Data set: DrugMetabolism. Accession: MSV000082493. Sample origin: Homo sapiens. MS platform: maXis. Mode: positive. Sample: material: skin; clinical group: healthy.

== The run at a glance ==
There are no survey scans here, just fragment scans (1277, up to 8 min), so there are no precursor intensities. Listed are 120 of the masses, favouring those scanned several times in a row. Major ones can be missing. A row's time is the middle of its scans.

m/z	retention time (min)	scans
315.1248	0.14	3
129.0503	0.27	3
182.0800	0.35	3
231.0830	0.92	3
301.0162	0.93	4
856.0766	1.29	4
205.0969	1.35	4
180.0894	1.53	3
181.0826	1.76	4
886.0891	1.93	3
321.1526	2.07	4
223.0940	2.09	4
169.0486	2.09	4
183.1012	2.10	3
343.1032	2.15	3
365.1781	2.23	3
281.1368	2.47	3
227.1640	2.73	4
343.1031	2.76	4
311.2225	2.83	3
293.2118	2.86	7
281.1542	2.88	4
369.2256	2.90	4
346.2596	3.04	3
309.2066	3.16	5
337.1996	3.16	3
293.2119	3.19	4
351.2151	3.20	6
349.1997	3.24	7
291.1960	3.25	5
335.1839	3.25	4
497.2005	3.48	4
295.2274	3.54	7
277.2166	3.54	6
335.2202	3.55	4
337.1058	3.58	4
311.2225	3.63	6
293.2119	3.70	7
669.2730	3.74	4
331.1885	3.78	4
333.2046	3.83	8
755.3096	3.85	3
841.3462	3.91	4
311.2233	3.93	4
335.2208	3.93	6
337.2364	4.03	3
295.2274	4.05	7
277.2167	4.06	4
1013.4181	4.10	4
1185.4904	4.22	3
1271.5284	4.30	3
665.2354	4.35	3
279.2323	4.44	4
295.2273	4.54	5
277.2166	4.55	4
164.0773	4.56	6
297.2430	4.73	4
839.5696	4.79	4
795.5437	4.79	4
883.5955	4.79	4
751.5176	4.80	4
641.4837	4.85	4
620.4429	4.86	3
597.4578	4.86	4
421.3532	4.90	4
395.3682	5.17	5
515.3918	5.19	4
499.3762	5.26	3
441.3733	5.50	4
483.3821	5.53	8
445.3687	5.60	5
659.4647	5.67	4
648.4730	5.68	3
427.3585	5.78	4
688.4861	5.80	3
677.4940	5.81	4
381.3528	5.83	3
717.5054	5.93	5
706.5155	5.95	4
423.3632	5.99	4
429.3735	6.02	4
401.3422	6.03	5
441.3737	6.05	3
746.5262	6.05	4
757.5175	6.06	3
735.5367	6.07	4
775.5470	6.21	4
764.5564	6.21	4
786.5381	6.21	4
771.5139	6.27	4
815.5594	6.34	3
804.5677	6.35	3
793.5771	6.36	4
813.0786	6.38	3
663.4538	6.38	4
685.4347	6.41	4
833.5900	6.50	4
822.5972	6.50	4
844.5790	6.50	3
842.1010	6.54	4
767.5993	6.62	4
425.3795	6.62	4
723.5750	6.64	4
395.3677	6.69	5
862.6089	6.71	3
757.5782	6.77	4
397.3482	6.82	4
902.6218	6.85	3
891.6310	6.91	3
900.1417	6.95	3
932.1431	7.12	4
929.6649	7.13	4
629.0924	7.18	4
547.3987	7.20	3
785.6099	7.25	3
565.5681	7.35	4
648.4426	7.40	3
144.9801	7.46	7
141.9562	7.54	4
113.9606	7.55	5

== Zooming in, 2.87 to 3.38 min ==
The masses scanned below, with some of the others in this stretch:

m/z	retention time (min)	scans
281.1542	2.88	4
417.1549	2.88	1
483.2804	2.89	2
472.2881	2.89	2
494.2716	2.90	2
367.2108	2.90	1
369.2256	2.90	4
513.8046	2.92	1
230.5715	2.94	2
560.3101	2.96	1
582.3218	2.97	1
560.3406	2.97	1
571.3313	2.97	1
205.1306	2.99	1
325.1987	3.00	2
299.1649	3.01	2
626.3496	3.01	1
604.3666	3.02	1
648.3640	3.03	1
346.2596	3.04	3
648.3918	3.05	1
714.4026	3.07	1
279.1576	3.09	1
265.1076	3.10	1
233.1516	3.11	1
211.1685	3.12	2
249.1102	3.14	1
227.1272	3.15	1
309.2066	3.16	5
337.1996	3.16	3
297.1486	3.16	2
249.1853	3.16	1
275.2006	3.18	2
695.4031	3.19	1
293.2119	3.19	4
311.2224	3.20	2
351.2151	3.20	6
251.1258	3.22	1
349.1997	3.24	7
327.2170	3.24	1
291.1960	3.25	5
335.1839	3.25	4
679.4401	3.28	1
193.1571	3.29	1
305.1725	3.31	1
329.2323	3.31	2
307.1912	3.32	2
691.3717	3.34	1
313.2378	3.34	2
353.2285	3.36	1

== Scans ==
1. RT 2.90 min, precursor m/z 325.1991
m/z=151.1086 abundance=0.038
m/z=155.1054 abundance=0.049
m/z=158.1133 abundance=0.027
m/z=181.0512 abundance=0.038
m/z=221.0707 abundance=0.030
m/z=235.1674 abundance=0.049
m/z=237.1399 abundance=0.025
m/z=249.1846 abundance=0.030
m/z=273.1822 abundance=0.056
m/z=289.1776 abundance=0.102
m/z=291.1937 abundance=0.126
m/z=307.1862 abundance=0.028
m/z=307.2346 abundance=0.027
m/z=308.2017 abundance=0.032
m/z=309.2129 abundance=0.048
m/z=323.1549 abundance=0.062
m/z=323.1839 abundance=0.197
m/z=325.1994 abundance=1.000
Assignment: Tentative composition C16H30NaO5+. This scan alone may not settle the call.

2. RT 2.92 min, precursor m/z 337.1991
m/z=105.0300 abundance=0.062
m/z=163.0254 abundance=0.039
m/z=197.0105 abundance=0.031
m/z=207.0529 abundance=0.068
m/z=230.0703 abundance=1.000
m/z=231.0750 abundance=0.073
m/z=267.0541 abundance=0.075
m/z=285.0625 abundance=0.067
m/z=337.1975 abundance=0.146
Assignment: Reads as metal adduct ion.

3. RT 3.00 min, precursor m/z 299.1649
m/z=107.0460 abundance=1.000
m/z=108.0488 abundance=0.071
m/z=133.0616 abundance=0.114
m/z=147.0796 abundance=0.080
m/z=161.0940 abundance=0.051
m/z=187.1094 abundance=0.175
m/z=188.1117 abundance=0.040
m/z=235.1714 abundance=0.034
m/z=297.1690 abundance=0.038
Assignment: The ion is C19H23O3+. This scan alone may not settle the call. Much of the strong signal is not assigned to this ion.

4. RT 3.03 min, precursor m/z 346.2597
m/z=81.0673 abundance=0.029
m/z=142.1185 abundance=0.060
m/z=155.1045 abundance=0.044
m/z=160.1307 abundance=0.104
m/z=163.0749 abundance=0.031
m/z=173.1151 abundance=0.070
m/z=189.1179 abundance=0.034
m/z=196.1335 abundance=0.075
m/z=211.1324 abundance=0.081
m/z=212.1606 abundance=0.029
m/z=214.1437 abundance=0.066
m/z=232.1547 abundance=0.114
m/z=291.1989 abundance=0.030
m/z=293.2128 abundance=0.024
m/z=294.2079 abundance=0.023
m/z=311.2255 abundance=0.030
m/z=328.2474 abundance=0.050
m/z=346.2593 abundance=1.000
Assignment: The ion is C18H36NO5+. This scan alone may not settle the call.

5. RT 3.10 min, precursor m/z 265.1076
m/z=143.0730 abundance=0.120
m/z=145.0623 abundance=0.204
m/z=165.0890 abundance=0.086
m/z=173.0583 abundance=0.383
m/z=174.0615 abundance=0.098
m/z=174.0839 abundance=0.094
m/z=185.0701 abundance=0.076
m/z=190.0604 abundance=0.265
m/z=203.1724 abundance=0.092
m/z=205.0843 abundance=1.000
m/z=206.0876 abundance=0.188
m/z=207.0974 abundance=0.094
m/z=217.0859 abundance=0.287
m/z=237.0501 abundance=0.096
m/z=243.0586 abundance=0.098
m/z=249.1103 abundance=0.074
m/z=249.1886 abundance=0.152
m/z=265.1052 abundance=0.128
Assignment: Tentative composition C14H17O5+.
Annotated peaks: 265.1052 = C14H17O5+ (precursor); 217.0859 = C13H13O3+ (CH4O2 lost); 205.0843 = C12H13O3+ (C2H4O2 lost); 173.0583 = C11H9O2+ (C3H8O3 lost); 165.0890 = C10H13O2+
Possible structures for C14H16O5 [M+H]+ (probability): COC(=O)C1=C(O)CCc2c1ccc(OC)c2OC: 0.15; something else: 0.85

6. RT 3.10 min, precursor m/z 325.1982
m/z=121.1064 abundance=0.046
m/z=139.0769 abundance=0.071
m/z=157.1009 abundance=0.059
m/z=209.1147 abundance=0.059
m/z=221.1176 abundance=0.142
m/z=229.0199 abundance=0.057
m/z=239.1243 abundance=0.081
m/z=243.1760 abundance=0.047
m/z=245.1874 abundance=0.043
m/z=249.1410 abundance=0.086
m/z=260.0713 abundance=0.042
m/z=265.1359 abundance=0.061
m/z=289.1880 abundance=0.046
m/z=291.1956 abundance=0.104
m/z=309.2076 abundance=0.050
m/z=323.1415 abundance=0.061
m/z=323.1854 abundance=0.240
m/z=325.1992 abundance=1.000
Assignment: Tentative composition C16H30NaO5+. This scan alone may not settle the call.

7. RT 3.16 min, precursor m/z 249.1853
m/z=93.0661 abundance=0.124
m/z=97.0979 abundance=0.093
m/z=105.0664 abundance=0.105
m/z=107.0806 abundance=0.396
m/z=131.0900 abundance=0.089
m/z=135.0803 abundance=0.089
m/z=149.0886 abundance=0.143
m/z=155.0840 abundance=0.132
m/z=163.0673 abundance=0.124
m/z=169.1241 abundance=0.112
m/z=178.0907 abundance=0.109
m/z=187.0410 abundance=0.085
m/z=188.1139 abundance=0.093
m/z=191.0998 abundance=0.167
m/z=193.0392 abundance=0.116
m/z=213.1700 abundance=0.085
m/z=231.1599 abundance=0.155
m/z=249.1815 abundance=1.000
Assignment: Tentative composition C16H25O2+. This scan alone may not settle the call.

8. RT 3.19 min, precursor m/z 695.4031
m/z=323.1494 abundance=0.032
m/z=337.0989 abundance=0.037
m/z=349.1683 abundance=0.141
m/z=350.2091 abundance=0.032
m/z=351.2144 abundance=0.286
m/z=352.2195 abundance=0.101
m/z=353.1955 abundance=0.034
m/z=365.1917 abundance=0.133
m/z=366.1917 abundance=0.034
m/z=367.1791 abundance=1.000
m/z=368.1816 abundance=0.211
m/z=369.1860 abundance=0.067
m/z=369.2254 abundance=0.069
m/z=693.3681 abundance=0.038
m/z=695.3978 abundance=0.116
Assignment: Not annotated.

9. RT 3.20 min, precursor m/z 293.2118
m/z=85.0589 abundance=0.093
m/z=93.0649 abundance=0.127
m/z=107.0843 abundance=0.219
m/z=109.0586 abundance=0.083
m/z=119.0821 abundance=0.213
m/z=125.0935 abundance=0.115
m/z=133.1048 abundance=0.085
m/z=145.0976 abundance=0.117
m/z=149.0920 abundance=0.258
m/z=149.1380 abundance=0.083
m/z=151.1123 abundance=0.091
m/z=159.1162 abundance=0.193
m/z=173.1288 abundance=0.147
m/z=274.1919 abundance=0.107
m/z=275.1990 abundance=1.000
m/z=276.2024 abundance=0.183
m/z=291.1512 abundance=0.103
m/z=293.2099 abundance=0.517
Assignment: The ion is C18H29O3+.
Annotated peaks: 293.2099 = C18H29O3+ (precursor); 275.1990 = C18H27O2+ (H2O lost); 159.1162 = C12H15+; 151.1123 = C10H15O+; 107.0843 = C8H11+

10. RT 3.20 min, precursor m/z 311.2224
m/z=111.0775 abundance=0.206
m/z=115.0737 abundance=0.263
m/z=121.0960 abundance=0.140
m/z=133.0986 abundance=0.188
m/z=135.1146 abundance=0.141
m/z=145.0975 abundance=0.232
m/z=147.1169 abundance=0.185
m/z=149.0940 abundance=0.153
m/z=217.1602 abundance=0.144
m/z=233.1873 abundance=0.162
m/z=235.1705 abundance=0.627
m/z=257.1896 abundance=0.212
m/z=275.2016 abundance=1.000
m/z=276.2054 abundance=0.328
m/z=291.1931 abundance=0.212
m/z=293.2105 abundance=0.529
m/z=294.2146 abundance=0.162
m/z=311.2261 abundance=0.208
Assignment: The ion is C18H31O4+.
Annotated peaks: 293.2105 = C18H29O3+ (H2O lost); 275.2016 = C18H27O2+ (2 H2O lost); 257.1896 = C18H25O+ (3 H2O lost); 235.1705 = C15H23O2+ (C3H8O2 lost); 233.1873 = C16H25O+ (C2H6O3 lost); 149.0940 = C10H13O+; 147.1169 = C11H15+; 135.1146 = C10H15+; 115.0737 = C6H11O2+

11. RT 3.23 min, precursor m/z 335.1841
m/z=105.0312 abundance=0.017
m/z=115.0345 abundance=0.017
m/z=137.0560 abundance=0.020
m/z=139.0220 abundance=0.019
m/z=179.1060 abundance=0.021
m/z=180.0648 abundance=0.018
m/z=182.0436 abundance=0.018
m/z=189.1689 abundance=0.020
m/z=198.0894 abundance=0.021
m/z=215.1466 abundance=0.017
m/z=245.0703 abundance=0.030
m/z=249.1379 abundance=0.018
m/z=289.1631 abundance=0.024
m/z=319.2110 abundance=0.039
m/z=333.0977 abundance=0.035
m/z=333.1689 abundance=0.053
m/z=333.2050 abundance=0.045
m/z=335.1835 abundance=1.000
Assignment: Tentative composition C17H28NaO5+. Another ion of the same compound would help confirm this.

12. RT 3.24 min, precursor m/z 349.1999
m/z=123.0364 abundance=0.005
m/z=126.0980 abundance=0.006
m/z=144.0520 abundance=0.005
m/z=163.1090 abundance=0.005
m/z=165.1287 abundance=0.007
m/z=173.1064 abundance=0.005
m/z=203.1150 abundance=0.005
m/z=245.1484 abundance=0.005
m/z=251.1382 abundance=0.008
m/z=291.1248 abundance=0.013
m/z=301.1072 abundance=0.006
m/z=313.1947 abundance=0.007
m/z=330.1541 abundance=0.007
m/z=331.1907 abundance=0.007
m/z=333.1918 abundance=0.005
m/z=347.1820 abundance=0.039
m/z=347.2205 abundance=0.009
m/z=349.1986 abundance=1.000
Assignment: The ion is C20H29O5+. This scan alone may not settle the call.

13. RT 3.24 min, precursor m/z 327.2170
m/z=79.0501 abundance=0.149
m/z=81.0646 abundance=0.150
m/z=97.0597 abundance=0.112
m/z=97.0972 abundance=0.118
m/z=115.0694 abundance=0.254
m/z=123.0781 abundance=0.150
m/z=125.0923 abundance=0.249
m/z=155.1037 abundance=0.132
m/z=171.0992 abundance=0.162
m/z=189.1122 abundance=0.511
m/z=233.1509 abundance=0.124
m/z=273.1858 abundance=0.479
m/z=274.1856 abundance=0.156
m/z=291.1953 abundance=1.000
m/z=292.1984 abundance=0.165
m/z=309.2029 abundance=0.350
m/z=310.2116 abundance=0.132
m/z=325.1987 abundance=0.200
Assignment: Tentative composition C18H31O5+.
Annotated peaks: 309.2029 = C18H29O4+ (H2O lost); 291.1953 = C18H27O3+ (2 H2O lost); 273.1858 = C18H25O2+ (3 H2O lost); 233.1509 = C15H21O2+; 189.1122 = C9H17O4+; 171.0992 = C9H15O3+

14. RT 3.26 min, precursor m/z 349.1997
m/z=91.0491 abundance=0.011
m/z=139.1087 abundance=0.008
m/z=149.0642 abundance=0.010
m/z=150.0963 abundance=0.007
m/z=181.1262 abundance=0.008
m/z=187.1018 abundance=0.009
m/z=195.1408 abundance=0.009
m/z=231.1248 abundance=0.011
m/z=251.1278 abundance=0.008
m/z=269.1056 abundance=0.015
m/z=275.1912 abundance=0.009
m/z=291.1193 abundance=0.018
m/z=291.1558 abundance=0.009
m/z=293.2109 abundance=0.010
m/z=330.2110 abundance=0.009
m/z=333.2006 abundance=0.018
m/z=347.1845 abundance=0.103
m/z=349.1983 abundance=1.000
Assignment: The ion is C20H29O5+. This scan alone may not settle the call.

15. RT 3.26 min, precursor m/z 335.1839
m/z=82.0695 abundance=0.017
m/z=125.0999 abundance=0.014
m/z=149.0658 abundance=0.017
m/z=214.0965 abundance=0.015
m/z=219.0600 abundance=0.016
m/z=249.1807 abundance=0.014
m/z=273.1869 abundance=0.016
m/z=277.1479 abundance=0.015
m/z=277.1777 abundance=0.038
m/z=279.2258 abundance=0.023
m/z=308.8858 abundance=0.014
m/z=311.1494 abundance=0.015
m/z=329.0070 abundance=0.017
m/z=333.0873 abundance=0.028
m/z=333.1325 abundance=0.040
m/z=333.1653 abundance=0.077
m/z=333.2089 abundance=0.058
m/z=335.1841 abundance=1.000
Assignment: Tentative composition C17H28NaO5+. Another ion of the same compound would help confirm this.

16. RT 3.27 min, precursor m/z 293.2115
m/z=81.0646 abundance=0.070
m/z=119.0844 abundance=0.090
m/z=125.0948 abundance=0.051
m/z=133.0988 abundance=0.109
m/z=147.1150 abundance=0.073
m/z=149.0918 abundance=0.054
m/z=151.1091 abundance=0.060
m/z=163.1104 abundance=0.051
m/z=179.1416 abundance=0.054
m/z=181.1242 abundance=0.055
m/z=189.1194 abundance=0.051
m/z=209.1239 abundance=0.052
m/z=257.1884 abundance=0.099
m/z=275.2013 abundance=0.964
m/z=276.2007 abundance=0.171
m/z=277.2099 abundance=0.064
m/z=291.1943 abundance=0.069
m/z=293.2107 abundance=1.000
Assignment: The ion is C18H29O3+.
Annotated peaks: 293.2107 = C18H29O3+ (precursor); 275.2013 = C18H27O2+ (H2O lost); 257.1884 = C18H25O+ (2 H2O lost); 179.1416 = C12H19O+; 163.1104 = C11H15O+; 147.1150 = C11H15+; 125.0948 = C8H13O+; 119.0844 = C9H11+

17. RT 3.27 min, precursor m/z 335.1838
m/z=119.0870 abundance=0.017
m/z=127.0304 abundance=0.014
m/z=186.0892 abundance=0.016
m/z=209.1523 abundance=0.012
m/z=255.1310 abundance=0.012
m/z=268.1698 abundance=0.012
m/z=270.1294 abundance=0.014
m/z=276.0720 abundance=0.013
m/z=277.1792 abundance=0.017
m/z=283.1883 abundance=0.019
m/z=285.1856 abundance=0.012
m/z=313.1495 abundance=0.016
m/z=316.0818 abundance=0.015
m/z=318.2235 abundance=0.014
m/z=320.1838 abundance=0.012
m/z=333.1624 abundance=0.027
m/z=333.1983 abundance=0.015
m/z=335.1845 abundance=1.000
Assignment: Tentative composition C17H28NaO5+. Another ion of the same compound would help confirm this.

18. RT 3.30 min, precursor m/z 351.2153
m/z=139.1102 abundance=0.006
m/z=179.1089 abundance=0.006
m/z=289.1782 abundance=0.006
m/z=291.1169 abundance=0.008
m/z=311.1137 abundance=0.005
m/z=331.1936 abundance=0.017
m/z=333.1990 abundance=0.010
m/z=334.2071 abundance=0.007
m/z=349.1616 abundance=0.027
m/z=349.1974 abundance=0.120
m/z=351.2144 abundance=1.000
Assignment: C18H32NaO5+; most likely C18H32O5 as [M+Na]+. No structure assigned.

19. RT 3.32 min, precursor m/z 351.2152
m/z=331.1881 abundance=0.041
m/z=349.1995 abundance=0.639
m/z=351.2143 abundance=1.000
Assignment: Tentative composition C18H32NaO5+. This scan alone may not settle the call.

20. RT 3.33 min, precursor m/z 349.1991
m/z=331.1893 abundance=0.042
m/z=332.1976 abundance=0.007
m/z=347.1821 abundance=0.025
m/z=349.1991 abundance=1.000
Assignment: Tentative composition C20H29O5+.
Annotated peaks: 349.1991 = C20H29O5+ (precursor); 331.1893 = C20H27O4+ (H2O lost)
Possible structures for C20H28O5 [M+H]+ (probability): CC(C)C(=O)C12C(=O)C=C3OC(C(C)(C)O)CC3(CCC1(C)C)C2=O: 0.10; something else: 0.90

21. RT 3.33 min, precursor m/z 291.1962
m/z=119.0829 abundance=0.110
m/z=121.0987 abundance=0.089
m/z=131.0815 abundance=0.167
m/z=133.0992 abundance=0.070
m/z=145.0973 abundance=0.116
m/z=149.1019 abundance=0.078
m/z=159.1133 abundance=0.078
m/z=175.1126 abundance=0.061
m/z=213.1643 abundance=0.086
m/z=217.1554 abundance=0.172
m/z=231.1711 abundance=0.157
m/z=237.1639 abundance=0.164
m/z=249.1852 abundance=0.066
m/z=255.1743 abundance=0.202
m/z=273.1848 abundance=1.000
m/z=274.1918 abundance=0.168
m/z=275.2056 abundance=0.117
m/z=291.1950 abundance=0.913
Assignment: The ion is C18H27O3+.
Annotated peaks: 291.1950 = C18H27O3+ (precursor); 273.1848 = C18H25O2+ (H2O lost); 255.1743 = C18H23O+ (2 H2O lost); 249.1852 = C16H25O2+ (C2H2O lost); 237.1639 = C18H21+ (3 H2O lost); 231.1711 = C16H23O+ (C2H4O2 lost); 217.1554 = C15H21O+ (C3H6O2 lost); 213.1643 = C16H21+ (C2H6O3 lost); 175.1126 = C12H15O+; 133.0992 = C10H13+

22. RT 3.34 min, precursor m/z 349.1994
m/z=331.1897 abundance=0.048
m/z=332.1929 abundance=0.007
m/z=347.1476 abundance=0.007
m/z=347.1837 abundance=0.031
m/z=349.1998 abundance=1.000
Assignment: C20H29O5+; most likely C20H28O5 as [M+H]+. No structure assigned. This scan alone may not settle the call.
Annotated peaks: 349.1998 = C20H29O5+ (precursor); 331.1897 = C20H27O4+ (H2O lost)

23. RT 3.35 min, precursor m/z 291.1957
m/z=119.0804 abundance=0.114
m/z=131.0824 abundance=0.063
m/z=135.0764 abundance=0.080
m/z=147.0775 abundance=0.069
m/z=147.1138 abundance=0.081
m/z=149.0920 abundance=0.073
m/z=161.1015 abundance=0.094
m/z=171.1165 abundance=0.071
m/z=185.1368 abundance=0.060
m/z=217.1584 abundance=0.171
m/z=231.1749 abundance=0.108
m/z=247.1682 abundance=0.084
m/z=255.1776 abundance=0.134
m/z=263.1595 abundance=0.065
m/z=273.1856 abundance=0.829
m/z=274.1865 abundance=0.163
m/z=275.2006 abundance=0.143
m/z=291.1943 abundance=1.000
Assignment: Tentative composition C18H27O3+.
Annotated peaks: 291.1943 = C18H27O3+ (precursor); 273.1856 = C18H25O2+ (H2O lost); 247.1682 = C16H23O2+ (C2H4O lost); 231.1749 = C16H23O+ (C2H4O2 lost); 217.1584 = C15H21O+ (C3H6O2 lost); 171.1165 = C13H15+

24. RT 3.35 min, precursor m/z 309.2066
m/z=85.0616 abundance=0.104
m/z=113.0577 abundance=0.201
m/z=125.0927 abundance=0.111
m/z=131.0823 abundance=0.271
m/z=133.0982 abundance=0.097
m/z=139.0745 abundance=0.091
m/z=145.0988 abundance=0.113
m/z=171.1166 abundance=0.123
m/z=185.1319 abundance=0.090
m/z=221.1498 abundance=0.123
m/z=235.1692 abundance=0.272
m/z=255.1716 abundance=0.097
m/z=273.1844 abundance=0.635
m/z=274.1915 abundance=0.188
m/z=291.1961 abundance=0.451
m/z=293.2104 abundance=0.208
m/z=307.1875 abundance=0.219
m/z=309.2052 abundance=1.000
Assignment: The ion is C18H29O4+.
Annotated peaks: 309.2052 = C18H29O4+ (precursor); 291.1961 = C18H27O3+ (H2O lost); 273.1844 = C18H25O2+ (2 H2O lost); 255.1716 = C18H23O+ (3 H2O lost); 235.1692 = C15H23O2+ (C3H6O2 lost); 145.0988 = C11H13+; 139.0745 = C8H11O2+; 113.0577 = C6H9O2+

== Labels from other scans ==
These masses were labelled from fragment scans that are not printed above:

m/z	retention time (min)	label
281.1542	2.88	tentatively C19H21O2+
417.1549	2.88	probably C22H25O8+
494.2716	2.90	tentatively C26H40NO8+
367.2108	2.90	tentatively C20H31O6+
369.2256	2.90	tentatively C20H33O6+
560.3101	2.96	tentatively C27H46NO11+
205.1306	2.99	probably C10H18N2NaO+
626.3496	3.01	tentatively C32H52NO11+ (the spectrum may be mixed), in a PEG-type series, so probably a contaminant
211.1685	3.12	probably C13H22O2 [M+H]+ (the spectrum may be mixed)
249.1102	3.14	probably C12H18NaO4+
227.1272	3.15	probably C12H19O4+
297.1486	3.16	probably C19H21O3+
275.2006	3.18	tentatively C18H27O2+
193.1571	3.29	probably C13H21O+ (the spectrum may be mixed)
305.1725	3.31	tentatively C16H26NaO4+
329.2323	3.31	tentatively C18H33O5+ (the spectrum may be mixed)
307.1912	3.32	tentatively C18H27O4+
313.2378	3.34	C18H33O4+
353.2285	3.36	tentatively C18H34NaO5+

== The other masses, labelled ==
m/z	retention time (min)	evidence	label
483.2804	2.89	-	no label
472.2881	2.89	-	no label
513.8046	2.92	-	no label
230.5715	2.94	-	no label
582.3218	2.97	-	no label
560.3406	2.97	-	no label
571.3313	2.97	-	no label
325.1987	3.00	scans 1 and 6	tentatively C16H30NaO5+
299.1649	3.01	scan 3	probably C19H23O3+ (the spectrum may be mixed)
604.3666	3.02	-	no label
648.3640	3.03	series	likely an ethoxylated polymer, one of a series with steps of C2H4O
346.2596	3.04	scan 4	probably C18H36NO5+
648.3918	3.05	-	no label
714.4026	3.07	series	likely an ethoxylated polymer, one of a series with steps of C2H4O
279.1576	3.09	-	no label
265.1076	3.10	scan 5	tentatively C14H17O5+
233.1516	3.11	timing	probably [M+Na]+ of the molecule that gives 211.1685 (C13H22O2)
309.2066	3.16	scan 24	C18H29O4+
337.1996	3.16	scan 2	probably a metal adduct ion
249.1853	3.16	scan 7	tentatively C16H25O2+
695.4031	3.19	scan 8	no label
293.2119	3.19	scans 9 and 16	C18H29O3+
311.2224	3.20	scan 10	C18H31O4+
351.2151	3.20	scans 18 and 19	probably C18H32O5 [M+Na]+
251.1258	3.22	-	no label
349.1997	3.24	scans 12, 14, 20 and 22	probably C20H28O5 [M+H]+
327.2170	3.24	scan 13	tentatively C18H31O5+
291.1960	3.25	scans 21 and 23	C18H27O3+
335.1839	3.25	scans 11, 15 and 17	tentatively C17H28NaO5+
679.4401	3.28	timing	probably [2M+Na]+ of the molecule that gives 351.2151 (C18H32O5)
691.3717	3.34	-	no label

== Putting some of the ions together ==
- At 3.12 min, 2 masses probably come from one molecule, C13H22O2: 211.1685 [M+H]+ and 233.1516 [M+Na]+.
- At 3.20 min, 2 masses probably come from one molecule, C18H32O5: 351.2151 [M+Na]+ and 679.4401 [2M+Na]+.